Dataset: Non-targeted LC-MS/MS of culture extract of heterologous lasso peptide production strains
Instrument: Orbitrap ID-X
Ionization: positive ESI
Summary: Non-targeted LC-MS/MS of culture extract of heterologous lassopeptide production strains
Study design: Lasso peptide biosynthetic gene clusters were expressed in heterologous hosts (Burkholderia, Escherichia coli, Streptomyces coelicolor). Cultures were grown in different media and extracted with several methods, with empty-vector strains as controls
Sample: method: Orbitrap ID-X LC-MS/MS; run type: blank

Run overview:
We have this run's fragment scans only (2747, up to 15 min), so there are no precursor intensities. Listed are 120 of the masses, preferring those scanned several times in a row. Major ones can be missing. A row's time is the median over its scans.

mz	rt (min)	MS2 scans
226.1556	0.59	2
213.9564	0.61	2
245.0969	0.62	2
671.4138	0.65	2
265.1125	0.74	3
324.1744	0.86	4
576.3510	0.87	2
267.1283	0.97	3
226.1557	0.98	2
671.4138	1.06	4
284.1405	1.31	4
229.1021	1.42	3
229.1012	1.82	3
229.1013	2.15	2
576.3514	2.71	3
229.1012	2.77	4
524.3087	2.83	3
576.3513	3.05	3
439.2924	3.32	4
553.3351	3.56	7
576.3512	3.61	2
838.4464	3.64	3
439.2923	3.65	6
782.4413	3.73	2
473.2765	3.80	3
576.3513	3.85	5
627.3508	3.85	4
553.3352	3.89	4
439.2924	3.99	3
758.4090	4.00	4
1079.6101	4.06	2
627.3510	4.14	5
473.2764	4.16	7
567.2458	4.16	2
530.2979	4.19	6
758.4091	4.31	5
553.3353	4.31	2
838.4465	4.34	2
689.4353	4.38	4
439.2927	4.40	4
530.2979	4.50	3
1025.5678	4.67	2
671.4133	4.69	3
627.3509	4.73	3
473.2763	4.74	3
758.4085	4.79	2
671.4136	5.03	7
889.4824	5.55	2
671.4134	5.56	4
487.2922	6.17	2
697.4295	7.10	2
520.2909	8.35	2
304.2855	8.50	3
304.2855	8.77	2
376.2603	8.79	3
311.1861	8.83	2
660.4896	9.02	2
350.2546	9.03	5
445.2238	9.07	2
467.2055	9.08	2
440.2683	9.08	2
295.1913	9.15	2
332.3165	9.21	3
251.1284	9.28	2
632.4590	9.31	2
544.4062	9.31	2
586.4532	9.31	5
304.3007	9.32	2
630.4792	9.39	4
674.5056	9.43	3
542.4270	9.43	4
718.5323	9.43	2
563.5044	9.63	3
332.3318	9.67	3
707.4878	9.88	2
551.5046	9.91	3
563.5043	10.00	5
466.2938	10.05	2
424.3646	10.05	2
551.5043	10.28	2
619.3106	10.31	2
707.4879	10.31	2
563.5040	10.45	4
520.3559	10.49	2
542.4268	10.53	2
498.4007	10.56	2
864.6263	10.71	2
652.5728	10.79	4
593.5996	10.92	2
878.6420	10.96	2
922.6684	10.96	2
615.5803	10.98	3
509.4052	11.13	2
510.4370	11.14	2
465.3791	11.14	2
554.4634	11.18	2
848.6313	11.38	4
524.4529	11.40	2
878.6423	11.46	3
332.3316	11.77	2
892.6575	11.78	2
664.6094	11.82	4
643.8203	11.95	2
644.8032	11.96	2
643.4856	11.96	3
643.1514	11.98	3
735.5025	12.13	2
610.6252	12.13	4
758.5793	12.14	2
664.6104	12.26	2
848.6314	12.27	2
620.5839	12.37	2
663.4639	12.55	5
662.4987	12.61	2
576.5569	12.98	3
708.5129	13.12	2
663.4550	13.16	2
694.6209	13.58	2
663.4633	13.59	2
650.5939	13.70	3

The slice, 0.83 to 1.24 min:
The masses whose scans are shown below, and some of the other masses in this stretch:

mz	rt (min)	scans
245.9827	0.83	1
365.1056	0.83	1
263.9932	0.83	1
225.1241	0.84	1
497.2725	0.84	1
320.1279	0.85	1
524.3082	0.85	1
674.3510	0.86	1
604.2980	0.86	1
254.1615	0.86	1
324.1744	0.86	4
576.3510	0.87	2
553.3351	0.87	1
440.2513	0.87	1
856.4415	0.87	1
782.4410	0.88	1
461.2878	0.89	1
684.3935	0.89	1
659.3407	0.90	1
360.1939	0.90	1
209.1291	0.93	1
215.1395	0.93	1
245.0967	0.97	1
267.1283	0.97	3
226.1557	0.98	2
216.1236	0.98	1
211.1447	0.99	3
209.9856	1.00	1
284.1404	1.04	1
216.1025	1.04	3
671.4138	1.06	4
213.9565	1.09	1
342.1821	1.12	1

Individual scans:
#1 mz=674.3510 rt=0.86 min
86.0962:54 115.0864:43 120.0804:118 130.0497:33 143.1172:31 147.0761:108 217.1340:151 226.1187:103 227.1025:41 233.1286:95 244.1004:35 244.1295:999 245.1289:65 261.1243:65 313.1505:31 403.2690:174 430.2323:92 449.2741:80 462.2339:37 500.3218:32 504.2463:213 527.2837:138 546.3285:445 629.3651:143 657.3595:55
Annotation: By mass alone: 147.0761 C5H11N2O3+, 120.0804 C8H10N+, 86.0962 C5H12N+.

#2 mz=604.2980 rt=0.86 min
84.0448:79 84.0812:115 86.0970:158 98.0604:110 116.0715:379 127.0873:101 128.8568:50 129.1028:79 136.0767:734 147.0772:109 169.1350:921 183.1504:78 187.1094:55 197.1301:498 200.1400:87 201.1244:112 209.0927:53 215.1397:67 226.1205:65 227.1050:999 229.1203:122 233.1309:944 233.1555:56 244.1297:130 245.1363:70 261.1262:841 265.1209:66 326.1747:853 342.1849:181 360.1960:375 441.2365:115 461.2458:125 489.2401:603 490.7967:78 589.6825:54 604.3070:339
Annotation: By mass alone: 98.0604 C5H8NO+, 84.0812 C5H10N+, 84.0448 C4H6NO+.

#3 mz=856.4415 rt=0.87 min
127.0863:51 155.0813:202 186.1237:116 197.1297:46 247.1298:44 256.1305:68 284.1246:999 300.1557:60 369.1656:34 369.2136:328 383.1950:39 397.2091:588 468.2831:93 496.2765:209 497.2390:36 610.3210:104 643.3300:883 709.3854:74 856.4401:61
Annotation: By mass alone: 155.0813 C7H11N2O2+, 127.0863 C6H11N2O+.

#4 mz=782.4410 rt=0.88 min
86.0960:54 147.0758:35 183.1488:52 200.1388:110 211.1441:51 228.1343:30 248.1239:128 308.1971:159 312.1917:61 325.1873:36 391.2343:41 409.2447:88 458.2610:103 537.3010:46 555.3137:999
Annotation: C35H60N9O11+; most likely C35H59N9O11 as [M+H]+. No structure assigned. Class: Polypeptides.
Peak assignments: 86.0960: C5H12N+; 183.1488: C10H19N2O+; 200.1388: C9H18N3O2+; 211.1441: C11H19N2O2+; 248.1239: C9H18N3O5+; 308.1971: C16H26N3O3+; 312.1917: C15H26N3O4+; 537.3010: C24H45N2O11+; 555.3137: C25H43N6O8+
Chance of each structure for C35H59N9O11 [M+H]+: CCC(C)C(NC(=O)C(N)CC(N)=O)C(=O)N1CCCC1C(=O)N1CCCC1C(=O)NC(CC(C)C)C(=O)NC(C(=O)NC(CCC(N)=O)C(=O)O)C(C)O (43%); not listed (57%)

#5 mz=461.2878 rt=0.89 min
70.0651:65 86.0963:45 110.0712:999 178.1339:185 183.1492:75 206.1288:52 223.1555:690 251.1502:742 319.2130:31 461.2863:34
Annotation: By mass alone: 110.0712 C5H8N3+, 70.0651 C4H8N+. Often a marker: 110.0712 (histidine immonium); isomers are possible. Ranked ion formulas (unconfirmed): C23H37N6O4+ 0.37.

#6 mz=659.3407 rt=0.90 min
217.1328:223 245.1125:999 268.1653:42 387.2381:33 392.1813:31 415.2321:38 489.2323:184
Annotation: Likely CC(NC(=O)C(N)C(C)C)C(=O)N1CCCC1C(=O)NC(Cc1ccccc1)C(=O)N1CCCC1C(=O)NC(CCC(=O)O)C(=O)O or a close isomer (C32H46N6O9, [M+H]+). Class: Carboxylic acids and derivatives.
Peak assignments: 217.1328: C13H17N2O+; 245.1125: C10H17N2O5+; 268.1653: C13H22N3O3+

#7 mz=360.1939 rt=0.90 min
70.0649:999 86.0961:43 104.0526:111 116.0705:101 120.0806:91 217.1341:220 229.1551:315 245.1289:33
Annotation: By mass alone: 120.0806 C8H10N+, 116.0705 C5H10NO2+, 70.0649 C4H8N+. Often a marker: 70.0649 (proline immonium); isomers are possible.

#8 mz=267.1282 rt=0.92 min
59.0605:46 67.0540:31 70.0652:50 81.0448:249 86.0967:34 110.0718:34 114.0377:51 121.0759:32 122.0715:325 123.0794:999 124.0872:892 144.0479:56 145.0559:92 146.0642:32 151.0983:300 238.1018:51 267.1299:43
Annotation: Tentative composition C12H19N4OS+.
Peak assignments: 59.0605: C2H7N2+; 70.0652: C4H8N+; 81.0448: C4H5N2+; 114.0377: C5H8NS+; 122.0715: C6H8N3+; 123.0794: C6H9N3+•; 124.0872: C6H10N3+; 144.0479: C6H10NOS+; 151.0983: C7H11N4+; 238.1018: C11H16N3OS+ loss of CH3N; 267.1299: precursor

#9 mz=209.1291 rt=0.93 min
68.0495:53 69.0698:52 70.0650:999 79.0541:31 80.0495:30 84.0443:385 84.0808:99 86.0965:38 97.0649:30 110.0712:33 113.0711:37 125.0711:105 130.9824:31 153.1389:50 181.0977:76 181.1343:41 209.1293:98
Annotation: Tentative composition C11H17N2O2+.
Peak assignments: 68.0495: C4H6N+; 69.0698: C5H9+; 70.0650: C4H8N+; 84.0443: C4H6NO+; 84.0808: C5H10N+; 125.0711: C6H9N2O+ loss of C5H8O; 153.1389: C9H17N2+ loss of C2O2; 181.0977: C9H13N2O2+ loss of C2H4; 181.1343: C10H17N2O+ loss of CO; 209.1293: precursor

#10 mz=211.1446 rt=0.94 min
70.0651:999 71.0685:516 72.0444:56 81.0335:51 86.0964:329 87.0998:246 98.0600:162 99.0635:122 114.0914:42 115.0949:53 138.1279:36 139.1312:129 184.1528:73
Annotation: Likely Cyclo(proline-leucine), CC(C)CC1NC(=O)C2CCCN2C1=O or a close isomer (C11H18N2O2, [M+H]+). Class: Carboxylic acids and derivatives.
Peak assignments: 70.0651: C4H8N+; 72.0444: C3H6NO+; 81.0335: C5H5O+; 86.0964: C5H12N+; 98.0600: C5H8NO+; 114.0914: C6H12NO+ loss of C5H7NO
Chance of each structure for C11H18N2O2 [M+H]+: Cyclo(proline-leucine), CC(C)CC1NC(=O)C2CCCN2C1=O (36%); not listed (64%)

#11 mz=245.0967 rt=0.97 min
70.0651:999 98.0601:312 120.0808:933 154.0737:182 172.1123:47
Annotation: C10H17N2O3S+; most likely C10H16N2O3S as [M+H]+. No structure assigned.
Peak assignments: 70.0651: C4H8N+; 98.0601: C5H8NO+; 120.0808: C8H10N+; 154.0737: C7H10N2O2+•
Chance of each structure for C10H16N2O3S [M+H]+: Cyclo(L-Pro-OMet), C[S+]([O-])CCC1NC(=O)C2CCCN2C1=O (31%); not listed (69%)

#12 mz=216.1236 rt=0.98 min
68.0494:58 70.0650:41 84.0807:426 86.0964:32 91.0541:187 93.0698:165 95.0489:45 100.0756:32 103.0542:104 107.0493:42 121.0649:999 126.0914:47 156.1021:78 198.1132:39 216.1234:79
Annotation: Ion formula C10H18NO4+; adduct and structure open.
Peak assignments: 68.0494: C4H6N+; 70.0650: C4H8N+; 84.0807: C5H10N+; 91.0541: C7H7+; 93.0698: C7H9+; 95.0489: C6H7O+; 103.0542: C8H7+; 107.0493: C7H7O+; 121.0649: C8H9O+; 126.0914: C7H12NO+ loss of C3H6O3; 156.1021: C8H14NO2+ loss of C2H4O2; 216.1234: precursor

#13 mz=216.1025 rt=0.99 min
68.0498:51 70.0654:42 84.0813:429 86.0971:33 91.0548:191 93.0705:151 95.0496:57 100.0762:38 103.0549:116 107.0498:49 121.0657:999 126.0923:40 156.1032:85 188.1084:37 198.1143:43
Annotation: C13H14NO2+; most likely C13H13NO2 as [M+H]+. No structure assigned.
Peak assignments: 68.0498: C4H6N+; 70.0654: C4H8N+; 84.0813: C5H10N+; 91.0548: C7H7+; 93.0705: C7H9+; 95.0496: C6H7O+; 103.0549: C8H7+; 107.0498: C7H7O+; 121.0657: C8H9O+ loss of C5H5NO
Chance of each structure for C13H13NO2 [M+H]+: O=Cc1cccn1CCc1ccc(O)cc1 (in silico) (18%); 3-phenyl-2-pyrrolylpropanoic acid, O=C(O)C(Cc1ccccc1)n1cccc1 (3%); not listed (79%)

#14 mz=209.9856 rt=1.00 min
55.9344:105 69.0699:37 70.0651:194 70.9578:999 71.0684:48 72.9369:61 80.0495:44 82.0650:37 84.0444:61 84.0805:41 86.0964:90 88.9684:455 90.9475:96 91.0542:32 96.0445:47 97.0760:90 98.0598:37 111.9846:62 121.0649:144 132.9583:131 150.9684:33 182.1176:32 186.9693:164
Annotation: Likely inorganic or metal-containing ion.

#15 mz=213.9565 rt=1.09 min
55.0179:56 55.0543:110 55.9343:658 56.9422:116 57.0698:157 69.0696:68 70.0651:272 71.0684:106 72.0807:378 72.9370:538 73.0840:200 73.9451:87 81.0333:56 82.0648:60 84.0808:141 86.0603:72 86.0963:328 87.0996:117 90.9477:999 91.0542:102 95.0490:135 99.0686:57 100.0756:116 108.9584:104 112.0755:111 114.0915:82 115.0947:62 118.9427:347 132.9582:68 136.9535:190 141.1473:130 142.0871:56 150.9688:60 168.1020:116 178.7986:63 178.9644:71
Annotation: Likely iron adduct ion: FeC6H6O5+.

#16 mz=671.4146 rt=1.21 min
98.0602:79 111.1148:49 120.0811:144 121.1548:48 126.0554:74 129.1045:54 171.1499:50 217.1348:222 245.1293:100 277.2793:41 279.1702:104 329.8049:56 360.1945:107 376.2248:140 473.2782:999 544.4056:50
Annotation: [M+H]+ of C35H54N6O7; a weak lead is CC(C)CC(NC(=O)C(Cc1ccccc1)NC(=O)C1CCCN1C(=O)C1CCCN1C(=O)C(NC(=O)C(N)C(C)C)C(C)C)C(=O)O or something close to it. Class: Polypeptides.
Peak assignments: 98.0602: C5H8NO+; 120.0811: C8H10N+; 126.0554: C6H8NO2+; 171.1499: C9H19N2O+; 245.1293: C14H17N2O2+; 279.1702: C15H23N2O3+; 360.1945: C22H24N4O+•; 473.2782: C27H39NO6+•
Chance of each structure for C35H54N6O7 [M+H]+: CC(C)CC(NC(=O)C(Cc1ccccc1)NC(=O)C1CCCN1C(=O)C1CCCN1C(=O)C(NC(=O)C(N)C(C)C)C(C)C)C(=O)O (28%); CCC(C)C(NC(=O)C(Cc1ccccc1)NC(=O)C1CCCN1C(=O)C1CCCN1C(=O)C(NC(=O)C(N)C(C)C)C(C)C)C(=O)O (in silico) (3%); not listed (69%)

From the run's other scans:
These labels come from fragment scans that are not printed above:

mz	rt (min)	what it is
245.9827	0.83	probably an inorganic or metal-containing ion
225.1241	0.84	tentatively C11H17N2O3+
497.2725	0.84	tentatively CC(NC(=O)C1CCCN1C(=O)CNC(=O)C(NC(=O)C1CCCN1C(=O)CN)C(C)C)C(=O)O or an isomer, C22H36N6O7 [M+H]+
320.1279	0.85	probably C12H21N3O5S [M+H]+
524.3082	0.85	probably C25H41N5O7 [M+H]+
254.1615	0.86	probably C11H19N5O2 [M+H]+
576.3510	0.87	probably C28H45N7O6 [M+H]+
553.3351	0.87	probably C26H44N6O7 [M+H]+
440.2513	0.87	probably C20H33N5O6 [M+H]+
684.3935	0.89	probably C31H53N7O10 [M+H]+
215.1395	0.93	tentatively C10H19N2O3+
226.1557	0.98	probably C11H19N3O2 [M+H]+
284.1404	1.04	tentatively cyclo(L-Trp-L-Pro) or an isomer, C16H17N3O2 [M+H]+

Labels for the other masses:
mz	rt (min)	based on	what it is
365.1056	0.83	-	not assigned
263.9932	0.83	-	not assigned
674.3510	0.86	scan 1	not assigned
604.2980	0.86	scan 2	not assigned
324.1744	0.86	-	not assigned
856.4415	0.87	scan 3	not assigned
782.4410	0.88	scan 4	probably C35H59N9O11 [M+H]+
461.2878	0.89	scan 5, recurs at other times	not assigned (perhaps background, or a peak's tail)
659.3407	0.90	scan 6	likely CC(NC(=O)C(N)C(C)C)C(=O)N1CCCC1C(=O)NC(Cc1ccccc1)C(=O)N1CCCC1C(=O)NC(CCC(=O)O)C(=O)O or an isomer, C32H46N6O9 [M+H]+
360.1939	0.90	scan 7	not assigned
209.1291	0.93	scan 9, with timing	probably [M+H-NH3]+ of the molecule that gives 226.1557 (C11H19N3O2)
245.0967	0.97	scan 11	probably C10H16N2O3S [M+H]+
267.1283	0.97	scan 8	tentatively C12H19N4OS+
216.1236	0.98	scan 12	C10H18NO4+
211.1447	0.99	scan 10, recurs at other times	likely Cyclo(proline-leucine) or an isomer, C11H18N2O2 [M+H]+ (perhaps background, or a peak's tail)
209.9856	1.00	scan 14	probably an inorganic or metal-containing ion
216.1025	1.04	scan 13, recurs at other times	probably C13H13NO2 [M+H]+ (perhaps background, or a peak's tail)
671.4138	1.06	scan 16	tentatively CC(C)CC(NC(=O)C(Cc1ccccc1)NC(=O)C1CCCN1C(=O)C1CCCN1C(=O)C(NC(=O)C(N)C(C)C)C(C)C)C(=O)O or an isomer, C35H54N6O7 [M+H]+
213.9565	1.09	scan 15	probably an iron adduct ion
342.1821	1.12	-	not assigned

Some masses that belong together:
- At 0.98 min, 2 masses probably come from one molecule, C11H19N3O2: 226.1557 [M+H]+ and 209.1291 [M+H-NH3]+.